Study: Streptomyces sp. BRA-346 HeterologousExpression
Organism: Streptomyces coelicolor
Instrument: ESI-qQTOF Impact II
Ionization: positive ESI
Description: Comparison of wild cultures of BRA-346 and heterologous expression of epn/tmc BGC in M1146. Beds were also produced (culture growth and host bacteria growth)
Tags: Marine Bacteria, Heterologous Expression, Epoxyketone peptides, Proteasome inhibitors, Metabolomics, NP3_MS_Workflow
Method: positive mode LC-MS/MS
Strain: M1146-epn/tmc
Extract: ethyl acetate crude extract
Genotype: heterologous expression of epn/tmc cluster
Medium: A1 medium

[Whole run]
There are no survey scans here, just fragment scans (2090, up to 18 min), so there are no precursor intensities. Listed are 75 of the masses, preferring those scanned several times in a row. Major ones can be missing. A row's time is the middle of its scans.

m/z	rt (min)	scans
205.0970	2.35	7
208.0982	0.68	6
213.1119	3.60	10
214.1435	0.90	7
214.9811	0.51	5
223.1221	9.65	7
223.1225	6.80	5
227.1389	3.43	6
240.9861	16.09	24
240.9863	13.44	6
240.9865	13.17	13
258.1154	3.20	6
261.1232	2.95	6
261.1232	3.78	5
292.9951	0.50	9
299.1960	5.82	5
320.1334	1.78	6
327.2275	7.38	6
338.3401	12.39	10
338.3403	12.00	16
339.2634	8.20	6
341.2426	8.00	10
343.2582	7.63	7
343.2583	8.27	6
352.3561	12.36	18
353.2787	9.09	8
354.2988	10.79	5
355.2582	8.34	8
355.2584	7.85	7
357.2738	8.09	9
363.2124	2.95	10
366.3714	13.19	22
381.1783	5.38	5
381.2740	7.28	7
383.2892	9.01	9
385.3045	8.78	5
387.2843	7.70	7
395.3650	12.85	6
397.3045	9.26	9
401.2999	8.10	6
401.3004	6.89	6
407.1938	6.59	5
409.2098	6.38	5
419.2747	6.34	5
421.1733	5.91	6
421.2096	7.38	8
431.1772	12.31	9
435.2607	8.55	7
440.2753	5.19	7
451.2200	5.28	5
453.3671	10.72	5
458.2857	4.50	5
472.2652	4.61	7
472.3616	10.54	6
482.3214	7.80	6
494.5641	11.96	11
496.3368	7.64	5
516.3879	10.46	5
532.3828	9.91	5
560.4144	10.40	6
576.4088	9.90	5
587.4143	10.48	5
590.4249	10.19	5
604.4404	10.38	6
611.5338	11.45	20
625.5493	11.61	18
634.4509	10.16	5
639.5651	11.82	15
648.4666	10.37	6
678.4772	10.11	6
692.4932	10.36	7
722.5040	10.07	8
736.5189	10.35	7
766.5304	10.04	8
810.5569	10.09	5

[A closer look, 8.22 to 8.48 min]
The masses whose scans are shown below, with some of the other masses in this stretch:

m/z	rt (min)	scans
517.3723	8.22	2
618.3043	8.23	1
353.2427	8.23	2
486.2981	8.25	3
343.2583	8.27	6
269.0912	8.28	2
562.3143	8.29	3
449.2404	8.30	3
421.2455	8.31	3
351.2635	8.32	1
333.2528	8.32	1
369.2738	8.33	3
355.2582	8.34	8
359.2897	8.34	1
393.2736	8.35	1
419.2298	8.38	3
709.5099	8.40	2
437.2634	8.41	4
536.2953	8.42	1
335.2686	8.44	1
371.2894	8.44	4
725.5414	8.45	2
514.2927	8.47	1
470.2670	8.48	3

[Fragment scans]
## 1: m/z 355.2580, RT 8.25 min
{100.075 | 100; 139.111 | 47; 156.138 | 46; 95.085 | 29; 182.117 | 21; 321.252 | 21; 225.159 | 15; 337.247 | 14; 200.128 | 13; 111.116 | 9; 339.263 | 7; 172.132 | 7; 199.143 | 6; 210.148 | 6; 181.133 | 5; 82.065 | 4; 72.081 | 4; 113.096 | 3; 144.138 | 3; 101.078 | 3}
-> The ion is C19H35N2O4+.
Peak formulas, by exact mass:
  337.247 C19H33N2O3+ loss of H2O
  225.159 C12H21N2O2+ loss of C7H14O2
  210.148 C12H20NO2+ loss of C7H15NO2
  200.128 C10H18NO3+ loss of C9H17NO
  199.143 C10H19N2O2+ loss of C9H16O2
  182.117 C10H16NO2+ loss of C9H19NO2
  181.133 C10H17N2O+ loss of C9H18O3
  172.132 C9H18NO2+ loss of C10H17NO2
  156.138 C9H18NO+ loss of C10H17NO3
  139.111 C9H15O+
  111.116 C8H15+
  100.075 C5H10NO+
  95.085 C7H11+

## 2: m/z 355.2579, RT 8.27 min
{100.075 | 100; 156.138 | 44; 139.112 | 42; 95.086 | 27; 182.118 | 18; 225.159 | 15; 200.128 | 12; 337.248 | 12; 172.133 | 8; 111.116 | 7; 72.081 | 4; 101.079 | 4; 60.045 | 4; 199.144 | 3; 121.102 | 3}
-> Ion C19H35N2O4+, likely [M+H]+ of C19H34N2O4; structure open.
Peak formulas, by exact mass:
  337.248 C19H33N2O3+ loss of H2O
  225.159 C12H21N2O2+ loss of C7H14O2
  200.128 C10H18NO3+ loss of C9H17NO
  182.118 C10H16NO2+ loss of C9H19NO2
  172.133 C9H18NO2+ loss of C10H17NO2
  156.138 C9H18NO+ loss of C10H17NO3
  139.112 C9H15O+
  111.116 C8H15+
  100.075 C5H10NO+
  95.086 C7H11+

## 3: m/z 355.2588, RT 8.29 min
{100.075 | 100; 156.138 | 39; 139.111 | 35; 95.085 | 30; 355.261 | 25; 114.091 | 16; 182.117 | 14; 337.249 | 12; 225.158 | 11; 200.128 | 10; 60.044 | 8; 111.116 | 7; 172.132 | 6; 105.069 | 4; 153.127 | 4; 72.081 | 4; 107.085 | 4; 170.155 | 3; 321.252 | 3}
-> The ion is C19H35N2O4+.
Peak formulas, by exact mass:
  355.261 C19H35N2O4+ (precursor)
  337.249 C19H33N2O3+ loss of H2O
  225.158 C12H21N2O2+ loss of C7H14O2
  200.128 C10H18NO3+ loss of C9H17NO
  182.117 C10H16NO2+ loss of C9H19NO2
  172.132 C9H18NO2+ loss of C10H17NO2
  156.138 C9H18NO+ loss of C10H17NO3
  153.127 C10H17O+
  139.111 C9H15O+
  114.091 C6H12NO+
  111.116 C8H15+
  105.069 C8H9+
  100.075 C5H10NO+
  95.085 C7H11+
  60.044 C2H6NO+

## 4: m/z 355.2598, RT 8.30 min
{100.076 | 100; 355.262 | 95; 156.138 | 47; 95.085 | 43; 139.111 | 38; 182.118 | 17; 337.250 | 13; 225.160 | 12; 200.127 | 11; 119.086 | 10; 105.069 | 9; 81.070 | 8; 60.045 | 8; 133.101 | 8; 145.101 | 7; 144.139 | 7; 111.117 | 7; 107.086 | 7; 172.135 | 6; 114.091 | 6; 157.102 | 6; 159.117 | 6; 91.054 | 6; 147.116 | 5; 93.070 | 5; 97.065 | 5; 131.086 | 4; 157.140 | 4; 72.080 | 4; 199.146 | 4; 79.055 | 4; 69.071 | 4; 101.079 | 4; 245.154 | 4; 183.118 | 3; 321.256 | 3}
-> Ion C19H35N2O4+, likely [M+H]+ of C19H34N2O4; structure open.
Peak formulas, by exact mass:
  355.262 C19H35N2O4+ (precursor)
  337.250 C19H33N2O3+ loss of H2O
  225.160 C12H21N2O2+ loss of C7H14O2
  200.127 C10H18NO3+ loss of C9H17NO
  182.118 C10H16NO2+ loss of C9H19NO2
  159.117 C12H15+
  157.102 C12H13+
  156.138 C9H18NO+ loss of C10H17NO3
  147.116 C11H15+
  145.101 C11H13+
  144.139 C8H18NO+
  139.111 C9H15O+
  133.101 C10H13+
  131.086 C10H11+
  119.086 C9H11+
  114.091 C6H12NO+
  111.117 C8H15+
  107.086 C8H11+
  105.069 C8H9+
  100.076 C5H10NO+
  97.065 C6H9O+
  95.085 C7H11+
  93.070 C7H9+
  91.054 C7H7+
  81.070 C6H9+
  72.080 C4H10N+
  60.045 C2H6NO+

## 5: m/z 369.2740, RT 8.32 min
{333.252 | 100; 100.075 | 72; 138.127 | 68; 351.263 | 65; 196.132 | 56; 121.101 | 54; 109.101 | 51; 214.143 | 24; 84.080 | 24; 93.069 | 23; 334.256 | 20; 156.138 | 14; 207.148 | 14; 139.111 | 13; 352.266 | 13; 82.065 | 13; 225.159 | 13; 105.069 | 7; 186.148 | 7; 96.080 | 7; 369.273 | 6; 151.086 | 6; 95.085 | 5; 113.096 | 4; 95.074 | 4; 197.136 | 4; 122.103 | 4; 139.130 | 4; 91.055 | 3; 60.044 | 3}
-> The ion is C20H37N2O4+.
Peak formulas, by exact mass:
  369.273 C20H37N2O4+ (precursor)
  351.263 C20H35N2O3+ loss of H2O
  333.252 C20H33N2O2+ loss of 2 H2O
  225.159 C12H21N2O2+ loss of C8H16O2
  214.143 C11H20NO3+ loss of C9H17NO
  207.148 C12H19N2O+ loss of C8H18O3
  196.132 C11H18NO2+ loss of C9H19NO2
  186.148 C10H20NO2+ loss of C10H17NO2
  156.138 C9H18NO+
  151.086 C8H11N2O+
  139.111 C9H15O+
  138.127 C9H16N+
  121.101 C9H13+
  113.096 C7H13O+
  109.101 C8H13+
  105.069 C8H9+
  100.075 C5H10NO+
  96.080 C6H10N+
  95.085 C7H11+
  93.069 C7H9+
  84.080 C5H10N+
  82.065 C5H8N+

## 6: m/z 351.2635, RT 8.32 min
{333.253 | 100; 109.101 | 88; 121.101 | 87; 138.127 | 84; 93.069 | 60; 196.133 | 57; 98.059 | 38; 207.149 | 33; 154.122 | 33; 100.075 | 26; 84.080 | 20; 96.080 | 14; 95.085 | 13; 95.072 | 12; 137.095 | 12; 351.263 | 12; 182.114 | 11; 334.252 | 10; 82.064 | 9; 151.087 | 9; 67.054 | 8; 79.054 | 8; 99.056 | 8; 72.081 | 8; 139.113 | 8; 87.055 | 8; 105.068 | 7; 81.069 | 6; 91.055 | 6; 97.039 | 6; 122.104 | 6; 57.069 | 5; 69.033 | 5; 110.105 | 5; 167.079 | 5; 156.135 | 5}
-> Ion formula probably C20H35N2O3+.
Peak formulas, by exact mass:
  351.263 C20H35N2O3+ (precursor)
  333.253 C20H33N2O2+ loss of H2O
  207.149 C12H19N2O+ loss of C8H16O2
  196.133 C11H18NO2+ loss of C9H17NO
  154.122 C9H16NO+ loss of C11H19NO2
  151.087 C8H11N2O+
  139.113 C9H15O+
  138.127 C9H16N+
  137.095 C9H13O+
  121.101 C9H13+
  109.101 C8H13+
  105.068 C8H9+
  100.075 C5H10NO+
  99.056 C4H7N2O+
  98.059 C5H8NO+
  97.039 C4H5N2O+
  96.080 C6H10N+
  95.085 C7H11+
  93.069 C7H9+
  91.055 C7H7+
  87.055 C3H7N2O+
  84.080 C5H10N+
  82.064 C5H8N+
  81.069 C6H9+
  79.054 C6H7+
  72.081 C4H10N+
  69.033 C4H5O+
  67.054 C5H7+
  57.069 C4H9+

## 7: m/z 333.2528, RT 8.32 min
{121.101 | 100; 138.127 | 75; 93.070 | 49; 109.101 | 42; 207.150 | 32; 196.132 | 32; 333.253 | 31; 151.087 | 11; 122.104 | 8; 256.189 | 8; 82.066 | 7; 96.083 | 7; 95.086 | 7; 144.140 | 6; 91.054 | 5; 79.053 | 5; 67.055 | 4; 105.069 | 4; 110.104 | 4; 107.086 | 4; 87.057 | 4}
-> Ion formula probably C20H33N2O2+.
Peak formulas, by exact mass:
  333.253 C20H33N2O2+ (precursor)
  207.150 C12H19N2O+ loss of C8H14O
  196.132 C11H18NO2+ loss of C9H15N
  151.087 C8H11N2O+ loss of C12H22O
  138.127 C9H16N+ loss of C11H17NO2
  121.101 C9H13+
  109.101 C8H13+
  107.086 C8H11+
  105.069 C8H9+
  95.086 C7H11+
  93.070 C7H9+
  91.054 C7H7+
  82.066 C5H8N+
  79.053 C6H7+
  67.055 C5H7+

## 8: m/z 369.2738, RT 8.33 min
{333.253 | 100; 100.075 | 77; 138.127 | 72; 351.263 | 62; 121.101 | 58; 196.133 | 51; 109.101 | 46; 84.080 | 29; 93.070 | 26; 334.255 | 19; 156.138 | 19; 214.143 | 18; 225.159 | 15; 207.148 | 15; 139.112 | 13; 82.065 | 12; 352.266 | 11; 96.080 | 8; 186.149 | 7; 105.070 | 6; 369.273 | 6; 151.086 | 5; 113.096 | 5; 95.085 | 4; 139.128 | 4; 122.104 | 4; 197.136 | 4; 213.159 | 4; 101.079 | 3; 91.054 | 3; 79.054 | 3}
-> The ion is C20H37N2O4+.
Peak formulas, by exact mass:
  369.273 C20H37N2O4+ (precursor)
  351.263 C20H35N2O3+ loss of H2O
  333.253 C20H33N2O2+ loss of 2 H2O
  225.159 C12H21N2O2+ loss of C8H16O2
  214.143 C11H20NO3+ loss of C9H17NO
  207.148 C12H19N2O+ loss of C8H18O3
  196.133 C11H18NO2+ loss of C9H19NO2
  186.149 C10H20NO2+ loss of C10H17NO2
  156.138 C9H18NO+
  151.086 C8H11N2O+
  139.112 C9H15O+
  138.127 C9H16N+
  121.101 C9H13+
  113.096 C7H13O+
  109.101 C8H13+
  105.070 C8H9+
  100.075 C5H10NO+
  96.080 C6H10N+
  95.085 C7H11+
  93.070 C7H9+
  84.080 C5H10N+
  82.065 C5H8N+

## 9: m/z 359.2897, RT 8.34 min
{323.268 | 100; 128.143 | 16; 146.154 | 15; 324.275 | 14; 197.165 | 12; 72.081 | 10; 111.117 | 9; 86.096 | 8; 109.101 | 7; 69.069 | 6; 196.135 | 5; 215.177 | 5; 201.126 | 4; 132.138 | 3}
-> Ion C19H39N2O4+, likely [M+H]+ of C19H38N2O4; structure open.
Ranked candidates for C19H38N2O4 [M+H]+:
  CC(C)CC(NC(=O)CC(=O)NC(CC(C)C)C(C)(C)O)C(C)(C)O: 16%
  CC(C)(C)C(NC(=O)CC(=O)NC(C(C)(C)C)C(C)(C)O)C(C)(C)O: 10%
  other: 74%
Peak formulas, by exact mass:
  323.268 C19H35N2O2+ loss of 2 H2O
  197.165 C11H21N2O+ loss of C8H18O3
  196.135 C11H18NO2+
  146.154 C8H20NO+
  128.143 C8H18N+
  111.117 C8H15+
  109.101 C8H13+
  86.096 C5H12N+
  72.081 C4H10N+
  69.069 C5H9+

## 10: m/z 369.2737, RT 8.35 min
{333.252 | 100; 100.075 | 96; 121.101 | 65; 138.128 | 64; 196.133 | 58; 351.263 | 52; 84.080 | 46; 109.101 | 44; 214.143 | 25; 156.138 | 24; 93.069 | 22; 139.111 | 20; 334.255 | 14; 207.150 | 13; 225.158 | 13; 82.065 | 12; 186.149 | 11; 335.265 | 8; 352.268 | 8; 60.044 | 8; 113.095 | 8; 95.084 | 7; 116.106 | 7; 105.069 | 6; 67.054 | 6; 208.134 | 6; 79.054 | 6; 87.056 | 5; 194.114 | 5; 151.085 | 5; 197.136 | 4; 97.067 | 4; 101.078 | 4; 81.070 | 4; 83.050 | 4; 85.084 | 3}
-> The ion is C20H37N2O4+.
Peak formulas, by exact mass:
  351.263 C20H35N2O3+ loss of H2O
  333.252 C20H33N2O2+ loss of 2 H2O
  225.158 C12H21N2O2+ loss of C8H16O2
  214.143 C11H20NO3+ loss of C9H17NO
  208.134 C12H18NO2+ loss of C8H19NO2
  207.150 C12H19N2O+ loss of C8H18O3
  196.133 C11H18NO2+ loss of C9H19NO2
  186.149 C10H20NO2+ loss of C10H17NO2
  156.138 C9H18NO+
  139.111 C9H15O+
  138.128 C9H16N+
  121.101 C9H13+
  116.106 C6H14NO+
  113.095 C7H13O+
  109.101 C8H13+
  105.069 C8H9+
  100.075 C5H10NO+
  95.084 C7H11+
  93.069 C7H9+
  87.056 C3H7N2O+
  84.080 C5H10N+
  82.065 C5H8N+
  81.070 C6H9+
  79.054 C6H7+
  67.054 C5H7+
  60.044 C2H6NO+

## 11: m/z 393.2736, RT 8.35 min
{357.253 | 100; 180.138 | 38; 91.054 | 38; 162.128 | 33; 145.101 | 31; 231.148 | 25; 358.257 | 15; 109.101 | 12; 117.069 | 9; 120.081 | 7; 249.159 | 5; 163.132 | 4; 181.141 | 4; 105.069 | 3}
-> Ion formula probably C22H37N2O4+.
Peak formulas, by exact mass:
  357.253 C22H33N2O2+ loss of 2 H2O
  249.159 C14H21N2O2+ loss of C8H16O2
  231.148 C14H19N2O+ loss of C8H18O3
  180.138 C11H18NO+
  162.128 C11H16N+
  145.101 C11H13+
  120.081 C8H10N+
  117.069 C9H9+
  109.101 C8H13+
  91.054 C7H7+

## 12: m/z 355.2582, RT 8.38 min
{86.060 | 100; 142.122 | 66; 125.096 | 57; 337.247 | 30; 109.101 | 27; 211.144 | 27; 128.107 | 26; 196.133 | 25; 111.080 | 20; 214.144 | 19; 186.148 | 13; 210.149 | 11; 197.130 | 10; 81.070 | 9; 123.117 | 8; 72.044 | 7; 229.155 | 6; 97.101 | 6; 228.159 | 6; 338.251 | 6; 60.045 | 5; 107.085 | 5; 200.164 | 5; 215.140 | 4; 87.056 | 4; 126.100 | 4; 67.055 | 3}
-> Ion formula probably C19H35N2O4+.
Peak formulas, by exact mass:
  337.247 C19H33N2O3+ loss of H2O
  229.155 C11H21N2O3+ loss of C8H14O
  228.159 C12H22NO3+ loss of C7H13NO
  215.140 C10H19N2O3+ loss of C9H16O
  214.144 C11H20NO3+ loss of C8H15NO
  211.144 C11H19N2O2+ loss of C8H16O2
  210.149 C12H20NO2+ loss of C7H15NO2
  200.164 C11H22NO2+ loss of C8H13NO2
  196.133 C11H18NO2+ loss of C8H17NO2
  186.148 C10H20NO2+ loss of C9H15NO2
  142.122 C8H16NO+
  128.107 C7H14NO+
  125.096 C8H13O+
  123.117 C9H15+
  111.080 C7H11O+
  109.101 C8H13+
  107.085 C8H11+
  97.101 C7H13+
  87.056 C3H7N2O+
  86.060 C4H8NO+
  81.070 C6H9+
  72.044 C3H6NO+
  60.045 C2H6NO+

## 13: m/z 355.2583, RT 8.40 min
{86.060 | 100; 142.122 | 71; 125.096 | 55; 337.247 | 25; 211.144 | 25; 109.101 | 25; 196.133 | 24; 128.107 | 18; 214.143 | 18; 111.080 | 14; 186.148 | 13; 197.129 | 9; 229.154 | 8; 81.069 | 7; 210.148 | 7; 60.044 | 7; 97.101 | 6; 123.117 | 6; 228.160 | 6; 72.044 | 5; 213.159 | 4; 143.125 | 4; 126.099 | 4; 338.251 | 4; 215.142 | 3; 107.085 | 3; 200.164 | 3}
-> Ion formula probably C19H35N2O4+.
Peak formulas, by exact mass:
  337.247 C19H33N2O3+ loss of H2O
  229.154 C11H21N2O3+ loss of C8H14O
  228.160 C12H22NO3+ loss of C7H13NO
  214.143 C11H20NO3+ loss of C8H15NO
  213.159 C11H21N2O2+ loss of C8H14O2
  211.144 C11H19N2O2+ loss of C8H16O2
  210.148 C12H20NO2+ loss of C7H15NO2
  197.129 C10H17N2O2+ loss of C9H18O2
  196.133 C11H18NO2+ loss of C8H17NO2
  186.148 C10H20NO2+ loss of C9H15NO2
  142.122 C8H16NO+
  128.107 C7H14NO+
  125.096 C8H13O+
  123.117 C9H15+
  111.080 C7H11O+
  109.101 C8H13+
  97.101 C7H13+
  86.060 C4H8NO+
  81.069 C6H9+
  72.044 C3H6NO+
  60.044 C2H6NO+

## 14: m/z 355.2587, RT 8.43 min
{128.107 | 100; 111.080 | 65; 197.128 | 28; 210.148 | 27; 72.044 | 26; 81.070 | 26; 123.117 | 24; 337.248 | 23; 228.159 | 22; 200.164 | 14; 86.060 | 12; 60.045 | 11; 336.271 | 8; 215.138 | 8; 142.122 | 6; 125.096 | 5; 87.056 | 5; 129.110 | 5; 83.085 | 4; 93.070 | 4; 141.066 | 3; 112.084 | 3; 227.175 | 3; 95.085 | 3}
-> Ion formula probably C19H35N2O4+.
Peak formulas, by exact mass:
  337.248 C19H33N2O3+ loss of H2O
  228.159 C12H22NO3+ loss of C7H13NO
  215.138 C10H19N2O3+ loss of C9H16O
  210.148 C12H20NO2+ loss of C7H15NO2
  200.164 C11H22NO2+ loss of C8H13NO2
  197.128 C10H17N2O2+ loss of C9H18O2
  142.122 C8H16NO+
  128.107 C7H14NO+
  125.096 C8H13O+
  123.117 C9H15+
  111.080 C7H11O+
  93.070 C7H9+
  87.056 C3H7N2O+
  86.060 C4H8NO+
  83.085 C6H11+
  81.070 C6H9+
  72.044 C3H6NO+
  60.045 C2H6NO+

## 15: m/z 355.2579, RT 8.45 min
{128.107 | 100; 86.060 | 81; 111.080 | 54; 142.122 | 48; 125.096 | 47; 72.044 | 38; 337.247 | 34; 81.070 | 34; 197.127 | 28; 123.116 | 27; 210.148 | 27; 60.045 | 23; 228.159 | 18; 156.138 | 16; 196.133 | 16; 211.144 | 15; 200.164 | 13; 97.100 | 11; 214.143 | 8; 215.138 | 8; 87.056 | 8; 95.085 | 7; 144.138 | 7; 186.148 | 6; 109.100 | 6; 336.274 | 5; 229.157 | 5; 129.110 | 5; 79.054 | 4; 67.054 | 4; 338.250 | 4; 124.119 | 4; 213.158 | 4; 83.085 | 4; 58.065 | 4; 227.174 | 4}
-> Ion formula probably C19H35N2O4+.
Peak formulas, by exact mass:
  337.247 C19H33N2O3+ loss of H2O
  229.157 C16H21O+
  228.159 C12H22NO3+ loss of C7H13NO
  215.138 C10H19N2O3+ loss of C9H16O
  214.143 C11H20NO3+ loss of C8H15NO
  211.144 C11H19N2O2+ loss of C8H16O2
  210.148 C12H20NO2+ loss of C7H15NO2
  200.164 C11H22NO2+ loss of C8H13NO2
  197.127 C10H17N2O2+ loss of C9H18O2
  196.133 C11H18NO2+ loss of C8H17NO2
  186.148 C10H20NO2+ loss of C9H15NO2
  156.138 C9H18NO+ loss of C10H17NO3
  144.138 C8H18NO+
  142.122 C8H16NO+
  128.107 C7H14NO+
  125.096 C8H13O+
  123.116 C9H15+
  111.080 C7H11O+
  109.100 C8H13+
  97.100 C7H13+
  95.085 C7H11+
  87.056 C3H7N2O+
  86.060 C4H8NO+
  81.070 C6H9+
  79.054 C6H7+
  72.044 C3H6NO+
  67.054 C5H7+
  60.045 C2H6NO+

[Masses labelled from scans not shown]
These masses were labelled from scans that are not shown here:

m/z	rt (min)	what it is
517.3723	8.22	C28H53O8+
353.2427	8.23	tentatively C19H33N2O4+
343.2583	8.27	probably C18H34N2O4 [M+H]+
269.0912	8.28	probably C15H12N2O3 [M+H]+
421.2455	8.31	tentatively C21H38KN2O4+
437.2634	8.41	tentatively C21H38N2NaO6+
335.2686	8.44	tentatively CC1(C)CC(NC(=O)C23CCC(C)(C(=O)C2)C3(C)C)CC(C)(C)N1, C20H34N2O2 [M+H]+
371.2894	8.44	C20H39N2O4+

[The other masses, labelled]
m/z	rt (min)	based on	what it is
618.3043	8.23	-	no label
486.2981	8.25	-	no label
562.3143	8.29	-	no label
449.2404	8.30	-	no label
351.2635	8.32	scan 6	tentatively C20H35N2O3+
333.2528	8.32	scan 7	tentatively C20H33N2O2+
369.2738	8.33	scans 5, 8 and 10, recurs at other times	C20H37N2O4+ (perhaps background, or a peak's tail)
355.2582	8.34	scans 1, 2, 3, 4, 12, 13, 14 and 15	probably C19H34N2O4 [M+H]+
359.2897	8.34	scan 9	probably C19H38N2O4 [M+H]+
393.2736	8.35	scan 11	tentatively C22H37N2O4+
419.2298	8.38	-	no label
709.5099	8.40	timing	probably [2M+H]+ of the molecule that gives 355.2582 (C19H34N2O4)
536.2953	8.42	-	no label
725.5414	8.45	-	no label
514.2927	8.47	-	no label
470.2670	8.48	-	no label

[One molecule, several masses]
- At 8.34 min, 2 masses probably come from one molecule, C19H34N2O4: 355.2582 [M+H]+ and 709.5099 [2M+H]+.